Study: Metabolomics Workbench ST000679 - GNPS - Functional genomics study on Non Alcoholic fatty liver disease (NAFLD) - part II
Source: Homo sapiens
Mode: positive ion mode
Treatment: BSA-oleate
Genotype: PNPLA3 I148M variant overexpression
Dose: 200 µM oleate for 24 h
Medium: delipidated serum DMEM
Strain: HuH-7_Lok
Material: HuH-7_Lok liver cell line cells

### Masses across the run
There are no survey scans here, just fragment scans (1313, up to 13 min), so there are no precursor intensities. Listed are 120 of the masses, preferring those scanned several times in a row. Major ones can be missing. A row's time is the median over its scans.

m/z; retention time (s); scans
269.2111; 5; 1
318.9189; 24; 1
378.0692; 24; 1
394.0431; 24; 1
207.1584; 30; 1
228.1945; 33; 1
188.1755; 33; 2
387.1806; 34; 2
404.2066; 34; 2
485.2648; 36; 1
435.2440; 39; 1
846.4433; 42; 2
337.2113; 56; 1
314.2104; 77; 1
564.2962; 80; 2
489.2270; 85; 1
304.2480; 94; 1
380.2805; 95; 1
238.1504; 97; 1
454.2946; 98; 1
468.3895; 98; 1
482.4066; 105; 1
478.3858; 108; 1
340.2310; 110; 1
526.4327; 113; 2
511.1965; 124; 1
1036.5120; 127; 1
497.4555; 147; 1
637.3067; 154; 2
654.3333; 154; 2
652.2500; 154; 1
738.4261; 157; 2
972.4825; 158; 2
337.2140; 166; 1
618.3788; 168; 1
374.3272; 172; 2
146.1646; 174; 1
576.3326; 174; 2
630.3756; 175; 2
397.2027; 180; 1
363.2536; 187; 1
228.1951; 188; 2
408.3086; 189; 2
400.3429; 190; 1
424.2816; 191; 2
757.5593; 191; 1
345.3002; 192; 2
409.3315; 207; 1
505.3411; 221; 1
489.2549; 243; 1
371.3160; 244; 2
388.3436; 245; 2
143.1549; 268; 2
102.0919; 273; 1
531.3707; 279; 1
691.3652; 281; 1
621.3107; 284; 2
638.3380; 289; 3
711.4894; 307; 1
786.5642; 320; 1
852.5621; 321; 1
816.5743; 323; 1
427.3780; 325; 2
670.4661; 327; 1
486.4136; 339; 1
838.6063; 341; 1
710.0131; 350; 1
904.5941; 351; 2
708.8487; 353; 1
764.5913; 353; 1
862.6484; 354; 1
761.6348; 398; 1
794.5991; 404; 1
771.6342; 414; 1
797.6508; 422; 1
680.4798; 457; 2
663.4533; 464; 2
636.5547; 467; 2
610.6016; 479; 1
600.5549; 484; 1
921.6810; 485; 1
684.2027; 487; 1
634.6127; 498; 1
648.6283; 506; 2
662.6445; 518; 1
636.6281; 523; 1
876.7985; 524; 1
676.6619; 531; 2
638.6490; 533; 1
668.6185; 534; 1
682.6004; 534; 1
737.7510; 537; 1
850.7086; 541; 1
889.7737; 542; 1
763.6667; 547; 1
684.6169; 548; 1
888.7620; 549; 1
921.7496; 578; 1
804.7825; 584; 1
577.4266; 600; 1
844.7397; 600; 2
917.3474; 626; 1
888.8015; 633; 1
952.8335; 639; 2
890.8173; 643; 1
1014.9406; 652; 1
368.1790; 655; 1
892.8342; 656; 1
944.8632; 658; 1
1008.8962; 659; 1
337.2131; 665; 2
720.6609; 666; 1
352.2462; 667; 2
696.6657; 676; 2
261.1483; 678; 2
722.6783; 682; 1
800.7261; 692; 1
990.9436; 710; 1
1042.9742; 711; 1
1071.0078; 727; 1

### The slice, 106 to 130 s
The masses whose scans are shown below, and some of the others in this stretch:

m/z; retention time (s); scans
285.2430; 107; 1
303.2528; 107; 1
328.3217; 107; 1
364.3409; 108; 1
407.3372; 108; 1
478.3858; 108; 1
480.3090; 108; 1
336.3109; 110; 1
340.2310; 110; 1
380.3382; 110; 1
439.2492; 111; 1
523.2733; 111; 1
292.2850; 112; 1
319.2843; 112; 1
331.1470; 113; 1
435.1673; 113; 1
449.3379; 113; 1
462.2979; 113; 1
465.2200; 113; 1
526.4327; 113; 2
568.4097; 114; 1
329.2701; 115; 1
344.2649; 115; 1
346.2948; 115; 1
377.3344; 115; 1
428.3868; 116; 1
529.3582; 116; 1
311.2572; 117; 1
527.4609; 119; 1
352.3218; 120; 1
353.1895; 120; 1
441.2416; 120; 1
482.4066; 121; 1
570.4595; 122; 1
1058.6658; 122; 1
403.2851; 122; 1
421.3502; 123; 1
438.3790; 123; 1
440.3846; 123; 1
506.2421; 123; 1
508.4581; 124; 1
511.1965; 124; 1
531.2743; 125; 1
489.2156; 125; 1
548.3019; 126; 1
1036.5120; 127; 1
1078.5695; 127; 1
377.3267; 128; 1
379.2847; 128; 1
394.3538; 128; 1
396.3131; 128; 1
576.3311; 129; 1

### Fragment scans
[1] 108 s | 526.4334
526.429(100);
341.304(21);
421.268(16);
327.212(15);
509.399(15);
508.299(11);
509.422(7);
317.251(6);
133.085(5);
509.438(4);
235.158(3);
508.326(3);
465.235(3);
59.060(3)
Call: Tentative composition C27H60NO8+. A better scan would help confirm this.

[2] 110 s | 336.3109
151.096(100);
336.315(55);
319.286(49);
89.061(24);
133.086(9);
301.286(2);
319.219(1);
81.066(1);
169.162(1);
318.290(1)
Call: Neutral losses: NH3 to 319.286. By mass alone: 89.061 C4H9O2+. Often a marker: 89.061 (polyethylene glycol unit); isomers are possible.

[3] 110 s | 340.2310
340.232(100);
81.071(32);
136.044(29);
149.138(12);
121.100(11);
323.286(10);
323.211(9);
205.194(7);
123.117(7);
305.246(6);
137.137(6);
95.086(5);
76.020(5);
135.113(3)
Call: Likely S-[(2E,6E)-farnesyl]-cysteine methyl ester, COC(=O)C(N)CSCC=C(C)CCC=C(C)CCC=C(C)C (C19H33NO2S, [M+H]+). Estimated probability 0.74. Likely class: Prenol lipids.
Peak assignments:
- m/z 340.232 C19H34NO2S+ (precursor)
- m/z 205.194 C15H25+ (piece *CC=C(C)CCC=C(C)CCC=C(C)C)
- m/z 136.044 C4H10NO2S+ (piece *SCC(N)C(=O)OC)
- m/z 123.117 C9H15+ (piece *C=C(C)CCC=C(C)C)
- m/z 121.100 C9H13+
- m/z 95.086 C7H11+
- m/z 81.071 C6H9+
Possible structures for C19H33NO2S [M+H]+ (probability):
- S-[(2E,6E)-farnesyl]-cysteine methyl ester, COC(=O)C(N)CSCC=C(C)CCC=C(C)CCC=C(C)C 0.74
- other 0.26

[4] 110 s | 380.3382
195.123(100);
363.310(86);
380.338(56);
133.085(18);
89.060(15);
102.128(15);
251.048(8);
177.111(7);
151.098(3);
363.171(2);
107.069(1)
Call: [M+NH4]+ of C20H42O5; probably 3,6,9,12-Tetraoxatetracosan-1-ol, CCCCCCCCCCCCOCCOCCOCCOCCO or a near isomer. Estimated probability 0.79. Likely class: Organooxygen compounds.
Peak assignments:
- m/z 380.338 C20H46NO5+ (precursor)
- m/z 363.310 C20H43O5+ loss of NH3
- m/z 195.123 C8H19O5+ loss of C12H27N

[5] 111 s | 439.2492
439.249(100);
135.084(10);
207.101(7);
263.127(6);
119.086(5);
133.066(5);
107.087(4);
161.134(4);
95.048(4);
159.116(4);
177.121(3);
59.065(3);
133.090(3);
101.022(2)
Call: By mass alone: 161.134 C12H17+, 159.116 C12H15+, 119.086 C9H11+, 107.087 C8H11+.

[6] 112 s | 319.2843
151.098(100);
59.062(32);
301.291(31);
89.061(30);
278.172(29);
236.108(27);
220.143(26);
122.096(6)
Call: By mass alone: 122.096 C8H12N+, 89.061 C4H9O2+. Often a marker: 89.061 (polyethylene glycol unit); isomers are possible.

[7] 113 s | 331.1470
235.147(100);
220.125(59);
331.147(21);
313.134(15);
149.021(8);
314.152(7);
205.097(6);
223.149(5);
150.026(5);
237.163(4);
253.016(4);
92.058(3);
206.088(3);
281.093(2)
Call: Neutral losses: H2O to 313.134. Ranked ion formulas (unconfirmed): C18H23N2O2S+, score 0.53. Top candidate: [M+H]+ of C18H22N2O2S. If C18H23N2O2S+: assigned product ions: 313.134 C18H21N2OS+, 237.163 C18H21+, 235.147 C18H19+, 223.149 C17H19+, 205.097 C11H13N2O2+.

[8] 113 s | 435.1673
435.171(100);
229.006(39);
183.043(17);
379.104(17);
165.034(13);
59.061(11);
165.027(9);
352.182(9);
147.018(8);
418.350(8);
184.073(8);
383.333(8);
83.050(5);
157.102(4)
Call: Neutral losses: C4H8 to 379.104. By mass alone: 157.102 C12H13+, 83.050 C5H7O+, 59.061 C2H7N2+.

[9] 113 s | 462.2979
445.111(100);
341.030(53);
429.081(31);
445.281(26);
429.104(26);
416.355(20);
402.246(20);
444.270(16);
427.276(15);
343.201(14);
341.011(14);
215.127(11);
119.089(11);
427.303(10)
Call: Tentative composition C23H45NO6P+. This ion alone may not settle the call.

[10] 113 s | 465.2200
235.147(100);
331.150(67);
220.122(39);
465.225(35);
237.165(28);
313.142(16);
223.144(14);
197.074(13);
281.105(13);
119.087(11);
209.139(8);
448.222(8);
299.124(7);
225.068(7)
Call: By mass alone: 119.087 C9H11+.

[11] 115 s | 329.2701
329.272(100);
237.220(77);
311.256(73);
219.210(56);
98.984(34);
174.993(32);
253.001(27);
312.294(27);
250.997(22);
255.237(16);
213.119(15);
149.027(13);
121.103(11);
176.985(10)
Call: Ranked ion formulas (unconfirmed): C19H37O4+, score 0.87. Top candidate: [M+H]+ of C19H36O4. If C19H37O4+: assigned product ions: 311.256 C19H35O3+, 237.220 C16H29O+, 219.210 C16H27+.

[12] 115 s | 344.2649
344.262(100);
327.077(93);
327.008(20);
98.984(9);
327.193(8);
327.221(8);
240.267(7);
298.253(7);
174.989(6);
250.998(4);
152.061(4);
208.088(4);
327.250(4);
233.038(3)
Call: Tentative composition C19H38NO2S+. Some main peaks are unassigned, so the spectrum may be mixed.

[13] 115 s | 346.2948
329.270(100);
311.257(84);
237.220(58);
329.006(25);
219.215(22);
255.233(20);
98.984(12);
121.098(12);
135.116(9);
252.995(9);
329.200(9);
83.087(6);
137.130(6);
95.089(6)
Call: C19H40NO4+; most likely C19H36O4 as [M+NH4]+. No structure assigned. Estimated probability 0.97. Likely class: Glycerolipids.
Peak assignments:
- m/z 329.270 C19H37O4+ loss of NH3
- m/z 311.257 C19H35O3+ loss of H2O + NH3
- m/z 255.233 C16H31O2+ loss of C3H9NO2
- m/z 237.220 C16H29O+
- m/z 135.116 C10H15+
- m/z 83.087 C6H11+

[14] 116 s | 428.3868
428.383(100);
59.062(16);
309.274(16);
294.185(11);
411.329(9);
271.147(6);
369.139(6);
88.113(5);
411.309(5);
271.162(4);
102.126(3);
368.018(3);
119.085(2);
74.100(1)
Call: By mass alone: 88.113 C5H14N+.

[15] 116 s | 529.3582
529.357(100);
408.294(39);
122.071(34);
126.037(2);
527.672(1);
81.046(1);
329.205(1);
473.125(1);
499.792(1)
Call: C30H49N4O2S+; most likely C30H49N4O2S as [M]+. No structure assigned. Estimated probability 0.88. Likely class: Diazines.
Peak assignments:
- m/z 529.357 C30H49N4O2S+ (precursor)
- m/z 408.294 C24H42NO2S+ loss of C6H7N3
- m/z 126.037 C6H8NS+
- m/z 122.071 C6H8N3+
Possible structures for C30H49N4O2S [M]+ (probability):
- CCCCCCCCC=CCCCCCCCC(=O)OCCc1sc[n+](Cc2cnc(C)nc2N)c1C (in silico) 0.14
- other 0.86

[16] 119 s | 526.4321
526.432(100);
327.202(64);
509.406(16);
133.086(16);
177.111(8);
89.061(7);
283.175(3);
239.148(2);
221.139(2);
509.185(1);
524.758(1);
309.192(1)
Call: C27H60NO8+; most likely C27H56O8 as [M+NH4]+. No structure assigned. Estimated probability 0.92. Likely class: Organooxygen compounds.
Peak assignments:
- m/z 526.432 C27H60NO8+ (precursor)
- m/z 509.406 C27H57O8+ loss of NH3
- m/z 327.202 C14H31O8+ loss of C13H29N
- m/z 283.175 C12H27O7+

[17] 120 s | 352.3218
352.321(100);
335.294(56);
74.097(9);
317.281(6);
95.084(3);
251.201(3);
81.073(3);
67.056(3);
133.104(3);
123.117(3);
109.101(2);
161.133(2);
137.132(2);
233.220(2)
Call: Ion formula C22H42NO2+; adduct and structure open. Estimated probability 1.00.
Peak assignments:
- m/z 352.321 C22H42NO2+ (precursor)
- m/z 335.294 C22H39O2+ loss of NH3
- m/z 251.201 C16H27O2+ loss of C6H15N
- m/z 161.133 C12H17+
- m/z 123.117 C9H15+
- m/z 109.101 C8H13+
- m/z 95.084 C7H11+

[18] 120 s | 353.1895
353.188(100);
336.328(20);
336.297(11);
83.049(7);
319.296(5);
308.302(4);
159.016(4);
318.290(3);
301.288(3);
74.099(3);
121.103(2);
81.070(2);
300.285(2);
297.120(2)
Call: By mass alone: 81.070 C6H9+.

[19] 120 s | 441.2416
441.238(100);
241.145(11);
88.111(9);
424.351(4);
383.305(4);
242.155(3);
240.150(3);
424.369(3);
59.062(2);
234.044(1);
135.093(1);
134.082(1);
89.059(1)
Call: Tentative composition C25H38KO4+. This ion alone may not settle the call.

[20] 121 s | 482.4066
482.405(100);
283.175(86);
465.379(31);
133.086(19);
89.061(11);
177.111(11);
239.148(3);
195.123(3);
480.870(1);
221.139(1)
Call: C25H56NO7+; most likely C25H52O7 as [M+NH4]+. No structure assigned. Estimated probability 0.94. Likely class: Organooxygen compounds.
Peak assignments:
- m/z 482.405 C25H56NO7+ (precursor)
- m/z 465.379 C25H53O7+ loss of NH3
- m/z 283.175 C12H27O7+ loss of C13H29N
Possible structures for C25H52O7 [M+NH4]+ (probability):
- CCCCCCCCCCCCCOCCOCCOCCOCCOCCOCCO 0.22
- CCCCCCCCCCCC(C)OCCOCCOCCOCCOCCOCCO (in silico) 0.10
- other 0.68

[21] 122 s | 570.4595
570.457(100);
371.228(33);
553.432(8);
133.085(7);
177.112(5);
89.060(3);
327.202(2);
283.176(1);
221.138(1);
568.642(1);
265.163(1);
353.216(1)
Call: C29H64NO9+; most likely C29H60O9 as [M+NH4]+. No structure assigned. Estimated probability 0.96. Likely class: Organooxygen compounds.
Peak assignments:
- m/z 570.457 C29H64NO9+ (precursor)
- m/z 553.432 C29H61O9+ loss of NH3
- m/z 371.228 C16H35O9+ loss of C13H29N
- m/z 327.202 C14H31O8+
- m/z 283.176 C12H27O7+
- m/z 177.112 C8H17O4+
- m/z 133.085 C6H13O3+
- m/z 89.060 C4H9O2+
Possible structures for C29H60O9 [M+NH4]+ (probability):
- CCCCCCCCCCCC(C)OCCOCCOCCOCCOCCOCCOCCOCCO 0.23
- CCCCCCCCCCCCCOCCOCCOCCOCCOCCOCCOCCOCCO 0.06
- CCCCCCC(CCCCCC)OCCOCCOCCOCCOCCOCCOCCOCCO (in silico) 0.03
- other 0.68

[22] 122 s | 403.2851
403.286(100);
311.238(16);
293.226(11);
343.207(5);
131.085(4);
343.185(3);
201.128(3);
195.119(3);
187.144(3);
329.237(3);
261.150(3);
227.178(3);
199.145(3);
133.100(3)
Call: Tentative composition C25H39O4+. Estimated probability 0.80.
Peak assignments:
- m/z 403.286 C25H39O4+ (precursor)
- m/z 311.238 C22H31O+ loss of C3H8O3
- m/z 293.226 C22H29+
- m/z 261.150 C16H21O3+ loss of C9H18O
- m/z 227.178 C17H23+ loss of C8H16O4
- m/z 201.128 C14H17O+
- m/z 131.085 C10H11+

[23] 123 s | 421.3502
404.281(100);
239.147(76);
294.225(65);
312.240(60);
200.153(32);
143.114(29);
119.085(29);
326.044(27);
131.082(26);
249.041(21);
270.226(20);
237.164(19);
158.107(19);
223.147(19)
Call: Unknown.

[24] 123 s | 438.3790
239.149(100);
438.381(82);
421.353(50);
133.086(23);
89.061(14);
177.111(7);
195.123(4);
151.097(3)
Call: C23H52NO6+; most likely C23H48O6 as [M+NH4]+. No structure assigned. Estimated probability 0.98. Likely class: Organooxygen compounds.
Peak assignments:
- m/z 438.381 C23H52NO6+ (precursor)
- m/z 421.353 C23H49O6+ loss of NH3
- m/z 239.149 C10H23O6+ loss of C13H29N
Possible structures for C23H48O6 [M+NH4]+ (probability):
- 2-[2-[2-[2-(2-tridecoxyethoxy)ethoxy]ethoxy]ethoxy]ethanol, CCCCCCCCCCCCCOCCOCCOCCOCCOCCO 0.20
- CCCCCCCCCCCC(C)OCCOCCOCCOCCOCCO (in silico) 0.08
- CC(C)CC(C)CCCC(C)CCOCCOCCOCCOCCOCCO 0.03
- other 0.69

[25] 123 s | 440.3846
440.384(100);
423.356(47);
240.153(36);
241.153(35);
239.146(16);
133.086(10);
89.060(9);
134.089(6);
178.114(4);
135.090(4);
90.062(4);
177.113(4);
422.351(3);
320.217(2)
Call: Neutral losses: NH3 to 423.356. By mass alone: 89.060 C4H9O2+. Often a marker: 89.060 (polyethylene glycol unit); isomers are possible.

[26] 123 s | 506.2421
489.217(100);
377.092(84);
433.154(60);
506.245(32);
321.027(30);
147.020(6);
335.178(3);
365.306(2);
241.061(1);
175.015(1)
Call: C23H42NO7P2+; most likely C23H38O7P2 as [M+NH4]+. No structure assigned. Estimated probability 0.81.
Peak assignments:
- m/z 506.245 C23H42NO7P2+ (precursor)
- m/z 489.217 C23H39O7P2+ loss of NH3
- m/z 433.154 C19H31O7P2+ loss of C4H11N
- m/z 377.092 C15H23O7P2+ loss of C8H19N
- m/z 321.027 C11H15O7P2+ loss of C12H27N
- m/z 147.020 C5H8O3P+
Possible structures for C23H38O7P2 [M+NH4]+ (probability):
- CC(C)(C)c1cc(C(C)(C)C)c(OP2OCC3(CO2)COP(=O)(O)OC3)c(C(C)(C)C)c1 (in silico) 0.18
- other 0.82

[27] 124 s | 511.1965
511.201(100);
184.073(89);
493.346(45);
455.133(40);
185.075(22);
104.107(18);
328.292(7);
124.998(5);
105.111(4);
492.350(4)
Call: Appears at about the same time as scan 26, and together they fit one molecule, C23H38O7P2, as [M+NH4]+ there and [M+Na]+ here. Without that clue: Neutral losses: C4H8 to 455.133. By mass alone: 104.107 C5H14NO+. Often a marker: 104.107 (choline); isomers are possible.

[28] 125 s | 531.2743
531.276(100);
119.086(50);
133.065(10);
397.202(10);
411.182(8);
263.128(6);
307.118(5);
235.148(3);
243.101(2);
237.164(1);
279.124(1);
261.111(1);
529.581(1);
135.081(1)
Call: Tentative composition C33H39O6+. This ion alone may not settle the call. Estimated probability 0.88.
Peak assignments:
- m/z 531.276 C33H39O6+ (precursor)
- m/z 411.182 C24H27O6+ loss of C9H12
- m/z 397.202 C24H29O5+ loss of C9H10O
- m/z 307.118 C16H19O6+
- m/z 263.128 C15H19O4+
- m/z 235.148 C18H19+
- m/z 133.065 C9H9O+
- m/z 119.086 C9H11+

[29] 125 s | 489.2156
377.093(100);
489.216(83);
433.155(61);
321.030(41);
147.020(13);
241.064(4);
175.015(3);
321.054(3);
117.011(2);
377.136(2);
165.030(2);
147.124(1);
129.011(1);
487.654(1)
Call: Comes out with scan 26, and together they fit one molecule, C23H38O7P2, as [M+NH4]+ there and [M+H]+ here. The ion is then C23H39O7P2+.
Peak assignments:
- m/z 489.216 C23H39O7P2+ (precursor)
- m/z 433.155 C19H31O7P2+ loss of C4H8
- m/z 377.093 C15H23O7P2+ loss of C8H16
- m/z 321.030 C11H15O7P2+ loss of C12H24
- m/z 147.020 C5H8O3P+

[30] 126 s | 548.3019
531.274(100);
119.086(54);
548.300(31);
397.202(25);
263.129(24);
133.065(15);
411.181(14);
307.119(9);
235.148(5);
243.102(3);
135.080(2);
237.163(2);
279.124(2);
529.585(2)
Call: C33H42NO6+; most likely C33H38O6 as [M+NH4]+. No structure assigned. Estimated probability 0.90.
Peak assignments:
- m/z 548.300 C33H42NO6+ (precursor)
- m/z 531.274 C33H39O6+ loss of NH3
- m/z 411.181 C24H27O6+ loss of C9H15N
- m/z 397.202 C24H29O5+ loss of C9H13NO
- m/z 307.119 C16H19O6+
- m/z 263.129 C15H19O4+
- m/z 235.148 C18H19+
- m/z 133.065 C9H9O+
- m/z 119.086 C9H11+

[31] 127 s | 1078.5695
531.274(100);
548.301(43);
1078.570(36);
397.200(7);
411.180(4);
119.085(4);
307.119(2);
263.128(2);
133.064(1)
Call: Elutes with scan 30, and the two masses fit one molecule, C33H38O6, as [M+NH4]+ there and [2M+NH4]+ here. So this ion is probably C66H80NO12+.

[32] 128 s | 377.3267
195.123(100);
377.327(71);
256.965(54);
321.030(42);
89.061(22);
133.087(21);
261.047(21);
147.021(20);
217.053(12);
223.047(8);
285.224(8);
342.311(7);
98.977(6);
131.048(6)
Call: C21H45O5+; most likely C21H44O5 as [M+H]+. No structure assigned.

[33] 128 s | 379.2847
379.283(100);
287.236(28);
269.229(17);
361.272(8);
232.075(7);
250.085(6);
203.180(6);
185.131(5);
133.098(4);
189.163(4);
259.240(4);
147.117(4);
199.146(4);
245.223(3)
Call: A weak lead: MG 20:4, C23H38O4, [M+H]+. Estimated probability 0.61.
Peak assignments:
- m/z 379.283 C23H39O4+ (precursor)
- m/z 361.272 C23H37O3+ loss of H2O
- m/z 287.236 C20H31O+ loss of C3H8O3
- m/z 259.240 C19H31+ loss of C4H8O4
- m/z 203.180 C15H23+ loss of C8H16O4
- m/z 189.163 C14H21+ loss of C9H18O4
- m/z 185.131 C14H17+
- m/z 147.117 C11H15+

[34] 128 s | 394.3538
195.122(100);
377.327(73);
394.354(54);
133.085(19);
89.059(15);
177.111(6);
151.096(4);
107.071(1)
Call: Appears at about the same time as scan 32, and the two masses fit one molecule, C21H44O5, as [M+H]+ there and [M+NH4]+ here. So this ion is probably C21H48NO5+.
Peak assignments:
- m/z 394.354 C21H48NO5+ (precursor)
- m/z 377.327 C21H45O5+ loss of NH3
- m/z 195.122 C8H19O5+ loss of C13H29N
- m/z 151.096 C6H15O4+
Possible structures for C21H44O5 [M+NH4]+ (probability):
- 2-[2-[2-(2-tridecoxyethoxy)ethoxy]ethoxy]ethanol, CCCCCCCCCCCCCOCCOCCOCCOCCO 0.26
- 2-[2-[2-[2-(11-methyldodecoxy)ethoxy]ethoxy]ethoxy]ethanol, CC(C)CCCCCCCCCCOCCOCCOCCOCCO 0.03
- other 0.71

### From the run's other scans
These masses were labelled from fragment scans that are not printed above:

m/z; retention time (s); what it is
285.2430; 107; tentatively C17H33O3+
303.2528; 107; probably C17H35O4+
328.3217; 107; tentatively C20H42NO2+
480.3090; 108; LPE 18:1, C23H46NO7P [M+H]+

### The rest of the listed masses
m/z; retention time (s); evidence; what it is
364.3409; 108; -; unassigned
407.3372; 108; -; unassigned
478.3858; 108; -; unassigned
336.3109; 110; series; likely an ethoxylated polymer, one of a series 44.026 Da apart in neutral mass
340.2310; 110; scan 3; likely S-[(2E,6E)-farnesyl]-cysteine methyl ester, C19H33NO2S [M+H]+
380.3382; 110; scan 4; likely 3,6,9,12-Tetraoxatetracosan-1-ol or an isomer, C20H42O5 [M+NH4]+, usually a lab contaminant
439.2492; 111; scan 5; unassigned
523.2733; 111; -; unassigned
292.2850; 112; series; likely an ethoxylated polymer, one of a series 44.026 Da apart in neutral mass
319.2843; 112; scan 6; unassigned
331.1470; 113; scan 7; unassigned
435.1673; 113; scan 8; unassigned
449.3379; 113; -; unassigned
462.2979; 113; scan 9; tentatively C23H45NO6P+
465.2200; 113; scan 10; unassigned
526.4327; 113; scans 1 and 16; probably C27H56O8 [M+NH4]+, in a PEG-type series, so probably a contaminant
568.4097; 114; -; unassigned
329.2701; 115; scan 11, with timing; probably [M+H]+ of the molecule that gives 346.2948 (C19H36O4)
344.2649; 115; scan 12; tentatively C19H38NO2S+ (the spectrum may be mixed)
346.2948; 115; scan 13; probably C19H36O4 [M+NH4]+
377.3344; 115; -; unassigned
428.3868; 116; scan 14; unassigned
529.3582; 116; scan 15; probably C30H49N4O2S [M]+
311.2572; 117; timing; probably [M+H-H2O]+ of the molecule that gives 346.2948 (C19H36O4)
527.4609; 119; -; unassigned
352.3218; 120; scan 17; C22H42NO2+
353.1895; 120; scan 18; unassigned
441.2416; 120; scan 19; tentatively C25H38KO4+
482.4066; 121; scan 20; probably C25H52O7 [M+NH4]+, in a PEG-type series, so probably a contaminant
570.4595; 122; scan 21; probably C29H60O9 [M+NH4]+, in a PEG-type series, so probably a contaminant
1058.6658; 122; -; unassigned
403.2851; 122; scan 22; tentatively C25H39O4+
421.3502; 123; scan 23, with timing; probably [M+H]+ of the molecule that gives 438.3790 (C23H48O6), in a PEG-type series, so probably a contaminant
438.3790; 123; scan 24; probably C23H48O6 [M+NH4]+, in a PEG-type series, so probably a contaminant
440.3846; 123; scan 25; unassigned
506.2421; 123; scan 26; probably C23H38O7P2 [M+NH4]+
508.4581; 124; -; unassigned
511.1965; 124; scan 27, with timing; probably [M+Na]+ of the molecule that gives 506.2421 (C23H38O7P2)
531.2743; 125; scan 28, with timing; probably [M+H]+ of the molecule that gives 548.3019 (C33H38O6)
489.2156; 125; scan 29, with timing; probably [M+H]+ of the molecule that gives 506.2421 (C23H38O7P2)
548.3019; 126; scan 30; probably C33H38O6 [M+NH4]+
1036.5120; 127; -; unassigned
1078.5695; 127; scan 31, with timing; probably [2M+NH4]+ of the molecule that gives 548.3019 (C33H38O6)
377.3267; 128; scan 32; probably C21H44O5 [M+H]+
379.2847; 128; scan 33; tentatively MG 20:4, C23H38O4 [M+H]+
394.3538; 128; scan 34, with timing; probably [M+NH4]+ of the molecule that gives 377.3267 (C21H44O5)
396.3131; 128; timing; probably [M+NH4]+ of the molecule that gives 379.2847 (tentatively MG 20:4)
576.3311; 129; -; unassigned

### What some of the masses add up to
- At 115 s, 3 masses probably come from one molecule, C19H36O4: 346.2948 [M+NH4]+, 329.2701 [M+H]+ and 311.2572 [M+H-H2O]+.
- At 123 s, 2 masses probably come from one molecule, C23H48O6, in a PEG-type series, so probably a contaminant: 438.3790 [M+NH4]+ and 421.3502 [M+H]+.
- At 123 s, 3 masses probably come from one molecule, C23H38O7P2: 506.2421 [M+NH4]+, 489.2156 [M+H]+ and 511.1965 [M+Na]+.
- At 126 s, 3 masses probably come from one molecule, C33H38O6: 548.3019 [M+NH4]+, 531.2743 [M+H]+ and 1078.5695 [2M+NH4]+.
- At 128 s, 2 masses probably come from one molecule, C21H44O5: 377.3267 [M+H]+ and 394.3538 [M+NH4]+.
- At 128 s, 2 masses probably come from one molecule, tentatively MG 20:4 (C23H38O4): 379.2847 [M+H]+ and 396.3131 [M+NH4]+.